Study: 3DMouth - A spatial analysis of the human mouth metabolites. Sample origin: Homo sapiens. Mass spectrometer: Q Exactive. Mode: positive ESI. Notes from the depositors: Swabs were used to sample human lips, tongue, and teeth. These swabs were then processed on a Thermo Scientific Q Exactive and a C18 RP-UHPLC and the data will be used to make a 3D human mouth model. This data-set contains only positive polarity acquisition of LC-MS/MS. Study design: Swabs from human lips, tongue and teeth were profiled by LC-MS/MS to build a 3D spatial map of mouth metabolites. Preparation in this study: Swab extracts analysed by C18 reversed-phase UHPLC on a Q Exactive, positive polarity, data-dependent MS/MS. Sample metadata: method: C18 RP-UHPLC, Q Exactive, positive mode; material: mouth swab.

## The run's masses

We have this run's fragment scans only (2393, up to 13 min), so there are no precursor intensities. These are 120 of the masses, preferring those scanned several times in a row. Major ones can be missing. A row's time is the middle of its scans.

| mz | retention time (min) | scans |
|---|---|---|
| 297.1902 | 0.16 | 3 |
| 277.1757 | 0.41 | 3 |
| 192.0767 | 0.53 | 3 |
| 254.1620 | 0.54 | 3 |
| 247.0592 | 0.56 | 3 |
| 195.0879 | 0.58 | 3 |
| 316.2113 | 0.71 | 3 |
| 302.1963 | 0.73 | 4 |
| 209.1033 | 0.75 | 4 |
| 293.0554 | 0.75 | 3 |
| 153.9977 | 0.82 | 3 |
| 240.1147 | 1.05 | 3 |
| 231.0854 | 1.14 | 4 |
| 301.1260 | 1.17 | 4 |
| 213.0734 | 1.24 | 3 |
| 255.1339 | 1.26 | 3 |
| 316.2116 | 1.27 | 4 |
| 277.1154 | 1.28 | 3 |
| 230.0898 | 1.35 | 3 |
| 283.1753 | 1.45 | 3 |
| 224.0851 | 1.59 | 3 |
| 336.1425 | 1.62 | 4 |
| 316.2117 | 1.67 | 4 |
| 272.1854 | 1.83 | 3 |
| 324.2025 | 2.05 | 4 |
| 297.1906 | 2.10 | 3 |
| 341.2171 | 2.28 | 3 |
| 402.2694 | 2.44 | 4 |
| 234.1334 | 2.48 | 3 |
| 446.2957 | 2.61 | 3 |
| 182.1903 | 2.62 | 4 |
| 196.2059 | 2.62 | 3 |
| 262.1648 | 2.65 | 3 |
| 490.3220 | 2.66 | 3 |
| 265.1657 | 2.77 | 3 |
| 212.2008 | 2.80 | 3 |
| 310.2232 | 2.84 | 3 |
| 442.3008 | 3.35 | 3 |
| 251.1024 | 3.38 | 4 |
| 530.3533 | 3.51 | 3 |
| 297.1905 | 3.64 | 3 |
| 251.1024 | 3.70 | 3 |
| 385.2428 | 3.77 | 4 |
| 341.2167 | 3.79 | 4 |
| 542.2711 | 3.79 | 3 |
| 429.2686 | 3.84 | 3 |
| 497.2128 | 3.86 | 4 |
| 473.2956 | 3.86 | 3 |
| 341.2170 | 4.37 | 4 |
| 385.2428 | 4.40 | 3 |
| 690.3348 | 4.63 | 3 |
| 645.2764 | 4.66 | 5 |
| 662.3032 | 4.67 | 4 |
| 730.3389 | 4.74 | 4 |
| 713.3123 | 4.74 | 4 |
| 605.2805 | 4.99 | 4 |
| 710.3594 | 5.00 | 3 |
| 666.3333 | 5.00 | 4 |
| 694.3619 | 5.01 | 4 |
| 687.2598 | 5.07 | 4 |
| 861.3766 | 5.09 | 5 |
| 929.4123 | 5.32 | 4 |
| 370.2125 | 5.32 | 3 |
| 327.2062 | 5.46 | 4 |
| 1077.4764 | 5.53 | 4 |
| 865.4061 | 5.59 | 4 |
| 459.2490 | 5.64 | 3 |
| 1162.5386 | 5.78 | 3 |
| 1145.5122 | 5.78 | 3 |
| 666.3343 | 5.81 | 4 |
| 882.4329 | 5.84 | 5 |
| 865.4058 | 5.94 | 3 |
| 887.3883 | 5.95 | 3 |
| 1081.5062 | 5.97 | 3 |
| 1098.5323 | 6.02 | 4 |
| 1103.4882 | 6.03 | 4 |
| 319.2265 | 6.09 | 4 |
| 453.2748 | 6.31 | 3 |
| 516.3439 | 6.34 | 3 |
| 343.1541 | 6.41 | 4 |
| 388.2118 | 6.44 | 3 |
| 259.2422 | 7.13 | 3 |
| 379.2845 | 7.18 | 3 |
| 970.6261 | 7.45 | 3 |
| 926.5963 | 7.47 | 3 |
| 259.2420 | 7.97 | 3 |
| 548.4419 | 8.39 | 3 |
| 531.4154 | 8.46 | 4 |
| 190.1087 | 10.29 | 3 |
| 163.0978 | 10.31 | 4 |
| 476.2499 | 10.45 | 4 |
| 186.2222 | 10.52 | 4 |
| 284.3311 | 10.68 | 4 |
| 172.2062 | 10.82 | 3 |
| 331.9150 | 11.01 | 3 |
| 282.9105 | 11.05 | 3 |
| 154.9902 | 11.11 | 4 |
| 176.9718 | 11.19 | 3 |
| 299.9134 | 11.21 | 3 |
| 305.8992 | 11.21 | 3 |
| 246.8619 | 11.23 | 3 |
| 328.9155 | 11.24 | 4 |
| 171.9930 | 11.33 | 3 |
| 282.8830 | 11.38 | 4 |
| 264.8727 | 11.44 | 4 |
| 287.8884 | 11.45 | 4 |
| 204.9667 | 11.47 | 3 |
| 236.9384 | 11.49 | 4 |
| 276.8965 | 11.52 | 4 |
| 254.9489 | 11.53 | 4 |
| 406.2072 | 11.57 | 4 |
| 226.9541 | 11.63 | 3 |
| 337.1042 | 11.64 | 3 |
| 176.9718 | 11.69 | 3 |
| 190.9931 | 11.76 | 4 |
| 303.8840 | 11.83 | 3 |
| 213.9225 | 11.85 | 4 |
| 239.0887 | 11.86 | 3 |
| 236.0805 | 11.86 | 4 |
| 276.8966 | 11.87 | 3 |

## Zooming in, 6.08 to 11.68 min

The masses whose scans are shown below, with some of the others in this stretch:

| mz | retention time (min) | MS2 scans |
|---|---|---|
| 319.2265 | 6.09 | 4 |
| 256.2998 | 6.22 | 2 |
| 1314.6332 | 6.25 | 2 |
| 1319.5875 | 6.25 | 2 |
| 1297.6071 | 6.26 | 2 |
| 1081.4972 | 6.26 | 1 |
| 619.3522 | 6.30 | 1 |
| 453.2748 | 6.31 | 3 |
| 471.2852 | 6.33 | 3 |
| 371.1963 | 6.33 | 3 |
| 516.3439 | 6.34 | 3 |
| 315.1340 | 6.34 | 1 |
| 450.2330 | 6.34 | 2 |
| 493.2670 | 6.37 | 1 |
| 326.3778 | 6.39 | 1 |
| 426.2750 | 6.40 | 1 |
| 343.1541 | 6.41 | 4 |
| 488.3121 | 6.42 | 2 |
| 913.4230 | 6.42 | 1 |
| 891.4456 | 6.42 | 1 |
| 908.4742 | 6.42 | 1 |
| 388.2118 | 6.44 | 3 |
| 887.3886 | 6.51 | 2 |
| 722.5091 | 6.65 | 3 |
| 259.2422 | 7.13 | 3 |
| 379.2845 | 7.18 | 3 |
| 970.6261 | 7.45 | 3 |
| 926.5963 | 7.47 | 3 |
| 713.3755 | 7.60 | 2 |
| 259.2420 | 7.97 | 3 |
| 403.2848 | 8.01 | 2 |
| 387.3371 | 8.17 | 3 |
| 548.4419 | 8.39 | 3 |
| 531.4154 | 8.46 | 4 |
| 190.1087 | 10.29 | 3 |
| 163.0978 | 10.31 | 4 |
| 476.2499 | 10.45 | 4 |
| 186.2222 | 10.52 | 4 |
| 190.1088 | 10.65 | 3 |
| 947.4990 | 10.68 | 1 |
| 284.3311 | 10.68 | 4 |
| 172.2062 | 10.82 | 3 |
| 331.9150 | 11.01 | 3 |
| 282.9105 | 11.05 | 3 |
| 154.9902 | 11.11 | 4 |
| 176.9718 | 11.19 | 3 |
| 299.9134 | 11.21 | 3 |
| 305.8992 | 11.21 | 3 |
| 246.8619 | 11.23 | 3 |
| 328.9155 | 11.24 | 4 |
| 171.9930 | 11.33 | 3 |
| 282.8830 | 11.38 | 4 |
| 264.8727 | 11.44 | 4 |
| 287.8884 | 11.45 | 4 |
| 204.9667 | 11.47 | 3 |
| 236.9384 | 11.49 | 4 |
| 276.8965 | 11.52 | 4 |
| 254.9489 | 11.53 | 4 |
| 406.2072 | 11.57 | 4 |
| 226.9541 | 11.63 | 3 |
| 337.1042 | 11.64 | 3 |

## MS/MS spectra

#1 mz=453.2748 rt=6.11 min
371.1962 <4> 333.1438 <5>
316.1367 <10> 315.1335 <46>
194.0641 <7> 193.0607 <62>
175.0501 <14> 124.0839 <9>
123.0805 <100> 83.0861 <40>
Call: Tentative composition C27H37N2O4+. Estimated probability 0.52.
Fragment ions:
83.0861: C6H11+
123.0805: C8H11O+
175.0501: C9H7N2O2+
193.0607: C9H9N2O3+
315.1335: C17H19N2O4+
371.1962: C21H27N2O4+ loss of C6H10

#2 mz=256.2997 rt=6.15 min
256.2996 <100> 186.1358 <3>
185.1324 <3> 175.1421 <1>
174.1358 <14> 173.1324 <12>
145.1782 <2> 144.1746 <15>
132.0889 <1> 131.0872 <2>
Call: The ion is C17H38N+.

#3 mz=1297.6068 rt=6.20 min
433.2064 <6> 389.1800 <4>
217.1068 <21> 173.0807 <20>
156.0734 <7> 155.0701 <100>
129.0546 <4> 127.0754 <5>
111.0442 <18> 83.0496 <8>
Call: Tentative composition C60H97O30+. Estimated probability 0.66.
Fragment ions:
83.0496: C5H7O+
111.0442: C6H7O2+
127.0754: C7H11O2+
173.0807: C8H13O4+
217.1068: C10H17O5+
389.1800: C18H29O9+
433.2064: C20H33O10+

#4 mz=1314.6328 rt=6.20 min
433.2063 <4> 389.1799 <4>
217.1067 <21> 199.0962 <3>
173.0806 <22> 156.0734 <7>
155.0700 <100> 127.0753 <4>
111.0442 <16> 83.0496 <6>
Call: C60H100NO30+; most likely C30H48O15 as [2M+NH4]+. No structure assigned. Another ion of the same compound would help confirm this. Estimated probability 0.89.
Fragment ions:
83.0496: C5H7O+
111.0442: C6H7O2+
127.0753: C7H11O2+
173.0806: C8H13O4+
217.1067: C10H17O5+
433.2063: C20H33O10+

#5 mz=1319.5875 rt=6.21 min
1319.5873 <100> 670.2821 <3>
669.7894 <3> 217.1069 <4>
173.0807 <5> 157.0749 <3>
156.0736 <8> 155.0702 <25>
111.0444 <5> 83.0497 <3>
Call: Elutes with scan 4, and the two masses fit one molecule, C30H48O15, as [2M+NH4]+ there and [2M+Na]+ here. The ion is then C60H96NaO30+.
Fragment ions:
83.0497: C5H7O+
111.0444: C6H7O2+
173.0807: C8H13O4+
1319.5873: C60H96NaO30+ precursor

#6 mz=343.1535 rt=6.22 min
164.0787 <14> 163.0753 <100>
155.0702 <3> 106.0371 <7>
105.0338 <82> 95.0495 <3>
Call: [M+H]+ of C20H22O5; best candidate, uncertain: Di(propylene glycol) dibenzoate, CC(COCC(C)OC(=O)c1ccccc1)OC(=O)c1ccccc1. Estimated probability 0.61.
Fragment ions:
105.0338: C7H5O+
163.0753: C10H11O2+
Ranked candidates for C20H22O5 [M+H]+:
Di(propylene glycol) dibenzoate, CC(COCC(C)OC(=O)c1ccccc1)OC(=O)c1ccccc1 (61%)
2-(2-benzoyloxypropoxy)propyl benzoate, CC(COC(=O)c1ccccc1)OCC(C)OC(=O)c1ccccc1 (11%)
3-(3-benzoyloxypropoxy)propyl benzoate, O=C(OCCCOCCCOC(=O)c1ccccc1)c1ccccc1 (10%)
2-(1-benzoyloxypropan-2-yloxy)propyl benzoate, CC(COC(=O)c1ccccc1)OC(C)COC(=O)c1ccccc1 (9%)
none of these (9%)

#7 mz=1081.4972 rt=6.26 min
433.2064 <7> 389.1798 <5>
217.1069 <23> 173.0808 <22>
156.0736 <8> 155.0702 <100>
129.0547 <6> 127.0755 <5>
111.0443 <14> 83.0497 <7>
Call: Tentative composition C50H81O25+. Estimated probability 0.56.
Fragment ions:
83.0497: C5H7O+
111.0443: C6H7O2+
127.0755: C7H11O2+
129.0547: C6H9O3+
173.0808: C8H13O4+
217.1069: C10H17O5+
389.1798: C18H29O9+
433.2064: C20H33O10+

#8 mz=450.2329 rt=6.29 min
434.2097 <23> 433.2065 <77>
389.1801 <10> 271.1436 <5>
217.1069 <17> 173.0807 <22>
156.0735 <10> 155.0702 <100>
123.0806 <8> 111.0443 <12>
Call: [M+NH4]+ of C20H32O10, probably 1,4,7,14,17,20-hexaoxacyclohexacosane-8,13,21,26-tetrone, O=C1CCCCC(=O)OCCOCCOC(=O)CCCCC(=O)OCCOCCO1. Estimated probability 0.74.
Fragment ions:
111.0443: C6H7O2+
123.0806: C8H11O+
173.0807: C8H13O4+
217.1069: C10H17O5+
389.1801: C18H29O9+ loss of C2H7NO
433.2065: C20H33O10+ loss of NH3
Ranked candidates for C20H32O10 [M+NH4]+:
1,4,7,14,17,20-hexaoxacyclohexacosane-8,13,21,26-tetrone, O=C1CCCCC(=O)OCCOCCOC(=O)CCCCC(=O)OCCOCCO1 (74%)
none of these (26%)

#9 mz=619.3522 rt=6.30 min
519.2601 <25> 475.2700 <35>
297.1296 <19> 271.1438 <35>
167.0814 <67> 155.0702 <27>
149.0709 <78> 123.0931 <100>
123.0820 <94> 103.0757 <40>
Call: Low-mass fragments fit 123.0931 C7H11N2+, 123.0820 C8H11O+.

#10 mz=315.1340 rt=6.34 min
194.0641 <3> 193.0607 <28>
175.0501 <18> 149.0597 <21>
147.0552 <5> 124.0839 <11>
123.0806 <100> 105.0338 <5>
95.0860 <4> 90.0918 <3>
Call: Tentative composition C17H19N2O4+. Estimated probability 0.69.
Fragment ions:
95.0860: C7H11+
105.0338: C7H5O+
123.0806: C8H11O+
147.0552: C8H7N2O+
149.0597: C9H9O2+
175.0501: C9H7N2O2+
193.0607: C9H9N2O3+

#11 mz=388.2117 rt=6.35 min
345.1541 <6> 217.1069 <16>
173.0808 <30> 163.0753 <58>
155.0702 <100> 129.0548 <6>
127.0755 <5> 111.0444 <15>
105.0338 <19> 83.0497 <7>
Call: Tentative composition C22H30NO5+. Estimated probability 0.75.
Fragment ions:
83.0497: C5H7O+
105.0338: C7H5O+
111.0444: C6H7O2+
127.0755: C7H11O2+
129.0548: C6H9O3+
163.0753: C10H11O2+
173.0808: C8H13O4+
217.1069: C10H17O5+

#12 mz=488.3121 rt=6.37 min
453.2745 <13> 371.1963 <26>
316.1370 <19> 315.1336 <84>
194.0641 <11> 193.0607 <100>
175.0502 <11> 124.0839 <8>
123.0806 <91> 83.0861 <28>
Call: C27H42N3O5+; most likely C27H38N2O5 as [M+NH4]+. No structure assigned. Estimated probability 0.89.
Fragment ions:
83.0861: C6H11+
123.0806: C8H11O+
175.0502: C9H7N2O2+
193.0607: C9H9N2O3+
315.1336: C17H19N2O4+
371.1963: C21H27N2O4+
453.2745: C27H37N2O4+ loss of H2O + NH3

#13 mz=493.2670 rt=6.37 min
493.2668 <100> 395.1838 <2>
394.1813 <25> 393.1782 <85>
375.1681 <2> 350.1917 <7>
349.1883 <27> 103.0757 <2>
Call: Appears at about the same time as scan 12, and the two masses fit one molecule, C27H38N2O5, as [M+NH4]+ there and [M+Na]+ here. That would make the ion C27H38N2NaO5+.
Fragment ions:
349.1883: C20H26N2NaO2+
393.1782: C21H26N2NaO4+
493.2668: C27H38N2NaO5+ precursor

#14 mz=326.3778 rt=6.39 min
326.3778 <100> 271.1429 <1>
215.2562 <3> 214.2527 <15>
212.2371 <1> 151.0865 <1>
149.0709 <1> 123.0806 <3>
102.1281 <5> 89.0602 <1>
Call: Tentative composition C22H48N+. Estimated probability 0.77.
Fragment ions:
102.1281: C6H16N+
212.2371: C14H30N+
214.2527: C14H32N+
326.3778: C22H48N+ precursor

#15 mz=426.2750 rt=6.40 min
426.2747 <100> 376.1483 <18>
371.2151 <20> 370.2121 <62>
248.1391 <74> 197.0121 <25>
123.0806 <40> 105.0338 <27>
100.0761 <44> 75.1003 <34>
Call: Tentative composition C25H36N3O3+. Estimated probability 0.88.
Fragment ions:
100.0761: C5H10NO+
105.0338: C7H5O+
123.0806: C8H11O+
248.1391: C13H18N3O2+
370.2121: C21H28N3O3+ loss of C4H8
426.2747: C25H36N3O3+ precursor

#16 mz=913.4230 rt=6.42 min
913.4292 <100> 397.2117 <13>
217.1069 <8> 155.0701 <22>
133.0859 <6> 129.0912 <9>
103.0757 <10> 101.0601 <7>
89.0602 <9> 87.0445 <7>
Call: Low-mass fragments fit 89.0602 C4H9O2+, 87.0445 C4H7O2+. Commonly read as 89.0602 (polyethylene glycol unit), though other structures fit.

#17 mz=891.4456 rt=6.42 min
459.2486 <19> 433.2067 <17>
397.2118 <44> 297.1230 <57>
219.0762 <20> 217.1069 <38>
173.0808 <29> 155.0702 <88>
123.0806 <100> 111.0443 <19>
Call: Unknown.

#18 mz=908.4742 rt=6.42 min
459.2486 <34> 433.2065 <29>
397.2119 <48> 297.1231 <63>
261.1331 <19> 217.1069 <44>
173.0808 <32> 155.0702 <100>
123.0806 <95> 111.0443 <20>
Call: Not annotated.

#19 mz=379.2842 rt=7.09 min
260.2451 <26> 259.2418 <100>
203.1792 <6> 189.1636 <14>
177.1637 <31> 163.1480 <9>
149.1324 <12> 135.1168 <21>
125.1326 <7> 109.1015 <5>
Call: C23H39O4+; most likely C23H38O4 as [M+H]+. No structure assigned. Estimated probability 0.98.
Fragment ions:
109.1015: C8H13+
125.1326: C9H17+
135.1168: C10H15+
149.1324: C11H17+
163.1480: C12H19+
177.1637: C13H21+
189.1636: C14H21+
203.1792: C15H23+
259.2418: C19H31+

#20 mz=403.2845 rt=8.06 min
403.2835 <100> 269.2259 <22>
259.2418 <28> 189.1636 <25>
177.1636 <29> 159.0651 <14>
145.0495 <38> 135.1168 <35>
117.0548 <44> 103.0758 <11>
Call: The ion is C25H39O4+. Estimated probability 0.91.
Fragment ions:
103.0758: C5H11O2+
117.0548: C5H9O3+
135.1168: C10H15+
145.0495: C6H9O4+
159.0651: C7H11O4+
177.1636: C13H21+
189.1636: C14H21+
259.2418: C19H31+
269.2259: C20H29+
403.2835: C25H39O4+ precursor

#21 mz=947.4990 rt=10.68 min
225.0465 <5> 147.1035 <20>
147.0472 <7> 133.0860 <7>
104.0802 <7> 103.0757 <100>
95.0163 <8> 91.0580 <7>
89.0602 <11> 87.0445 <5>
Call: Low-mass fragments fit 89.0602 C4H9O2+, 87.0445 C4H7O2+.

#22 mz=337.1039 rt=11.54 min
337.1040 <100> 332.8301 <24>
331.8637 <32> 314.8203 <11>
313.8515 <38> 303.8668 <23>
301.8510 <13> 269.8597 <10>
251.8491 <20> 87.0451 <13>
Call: Low-mass fragments fit 87.0451 C4H7O2+.

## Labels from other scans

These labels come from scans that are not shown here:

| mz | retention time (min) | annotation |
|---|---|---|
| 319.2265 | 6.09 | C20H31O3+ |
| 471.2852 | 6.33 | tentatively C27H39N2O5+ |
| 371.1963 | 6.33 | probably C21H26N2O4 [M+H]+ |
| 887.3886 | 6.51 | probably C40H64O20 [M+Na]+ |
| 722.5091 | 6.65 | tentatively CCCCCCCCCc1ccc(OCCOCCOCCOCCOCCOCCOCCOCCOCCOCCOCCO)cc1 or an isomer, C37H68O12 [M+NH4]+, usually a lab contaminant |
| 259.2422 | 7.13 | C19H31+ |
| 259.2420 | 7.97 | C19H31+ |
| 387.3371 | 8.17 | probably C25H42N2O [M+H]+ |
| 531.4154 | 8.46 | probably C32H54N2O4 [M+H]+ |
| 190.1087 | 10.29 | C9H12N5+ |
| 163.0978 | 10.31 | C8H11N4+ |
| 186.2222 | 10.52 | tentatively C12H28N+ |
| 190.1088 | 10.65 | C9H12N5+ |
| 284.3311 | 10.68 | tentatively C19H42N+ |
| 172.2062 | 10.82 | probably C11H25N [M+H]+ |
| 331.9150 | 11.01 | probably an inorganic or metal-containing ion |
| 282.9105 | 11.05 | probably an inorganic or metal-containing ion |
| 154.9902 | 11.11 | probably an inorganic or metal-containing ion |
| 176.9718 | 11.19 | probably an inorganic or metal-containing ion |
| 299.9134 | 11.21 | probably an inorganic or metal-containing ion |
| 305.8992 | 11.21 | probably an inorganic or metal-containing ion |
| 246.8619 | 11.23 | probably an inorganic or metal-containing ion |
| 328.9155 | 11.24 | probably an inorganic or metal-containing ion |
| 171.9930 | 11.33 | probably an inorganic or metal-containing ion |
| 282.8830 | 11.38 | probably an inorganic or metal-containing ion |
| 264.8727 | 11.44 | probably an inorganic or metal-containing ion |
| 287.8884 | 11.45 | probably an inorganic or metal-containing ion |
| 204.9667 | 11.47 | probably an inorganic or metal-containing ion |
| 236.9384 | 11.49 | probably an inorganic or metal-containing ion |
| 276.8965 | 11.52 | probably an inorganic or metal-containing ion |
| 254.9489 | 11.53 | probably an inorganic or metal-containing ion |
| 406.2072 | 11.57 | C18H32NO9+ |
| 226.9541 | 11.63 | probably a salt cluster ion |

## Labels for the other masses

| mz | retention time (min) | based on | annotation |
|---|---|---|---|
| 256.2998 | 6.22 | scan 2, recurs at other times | probably C17H38N+ (perhaps background, or a peak's tail) |
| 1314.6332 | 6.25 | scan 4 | probably C30H48O15 [2M+NH4]+ |
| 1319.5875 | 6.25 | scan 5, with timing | probably [2M+Na]+ of the molecule that gives 1314.6332 (C30H48O15) |
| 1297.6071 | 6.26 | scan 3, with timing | probably [2M+H]+ of the molecule that gives 1314.6332 (C30H48O15) |
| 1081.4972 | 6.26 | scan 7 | tentatively C50H81O25+ |
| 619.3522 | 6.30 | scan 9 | unknown |
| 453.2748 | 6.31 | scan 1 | tentatively C27H37N2O4+ |
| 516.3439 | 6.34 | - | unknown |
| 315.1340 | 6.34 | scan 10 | tentatively C17H19N2O4+ |
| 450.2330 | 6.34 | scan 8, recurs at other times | likely 1,4,7,14,17,20-hexaoxacyclohexacosane-8,13,21,26-tetrone, C20H32O10 [M+NH4]+, usually a lab contaminant (perhaps background, or a peak's tail) |
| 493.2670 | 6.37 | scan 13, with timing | probably [M+Na]+ of the molecule that gives 488.3121 (C27H38N2O5) |
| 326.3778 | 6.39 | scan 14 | tentatively C22H48N+ |
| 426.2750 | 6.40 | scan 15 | tentatively C25H36N3O3+ |
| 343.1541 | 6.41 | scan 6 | tentatively Di(propylene glycol) dibenzoate, C20H22O5 [M+H]+, usually a lab contaminant |
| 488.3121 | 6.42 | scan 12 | probably C27H38N2O5 [M+NH4]+ |
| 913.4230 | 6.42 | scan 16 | unknown |
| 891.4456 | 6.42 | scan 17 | unknown |
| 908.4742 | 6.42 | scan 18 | unknown |
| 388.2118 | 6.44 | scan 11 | tentatively C22H30NO5+ |
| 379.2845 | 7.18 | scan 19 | probably C23H38O4 [M+H]+ |
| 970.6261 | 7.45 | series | likely a PEG-type polymer or detergent, one of a series 44.026 Da apart in neutral mass |
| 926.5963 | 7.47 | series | likely a PEG-type polymer or detergent, one of a series 44.026 Da apart in neutral mass |
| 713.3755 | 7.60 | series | likely a PEG-type polymer or detergent, one of a series 44.026 Da apart in neutral mass |
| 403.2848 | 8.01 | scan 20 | C25H39O4+ |
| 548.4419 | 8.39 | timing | probably [M+NH4]+ of the molecule that gives 531.4154 (C32H54N2O4) |
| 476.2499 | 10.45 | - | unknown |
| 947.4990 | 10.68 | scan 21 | unknown |
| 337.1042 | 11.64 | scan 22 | unknown |

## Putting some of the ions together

- At 6.25 min, 3 masses probably come from one molecule, C30H48O15: 1314.6332 [2M+NH4]+, 1297.6071 [2M+H]+ and 1319.5875 [2M+Na]+.
- At 6.42 min, 2 masses probably come from one molecule, C27H38N2O5: 488.3121 [M+NH4]+ and 493.2670 [M+Na]+.
- At 8.46 min, 2 masses probably come from one molecule, C32H54N2O4: 531.4154 [M+H]+ and 548.4419 [M+NH4]+.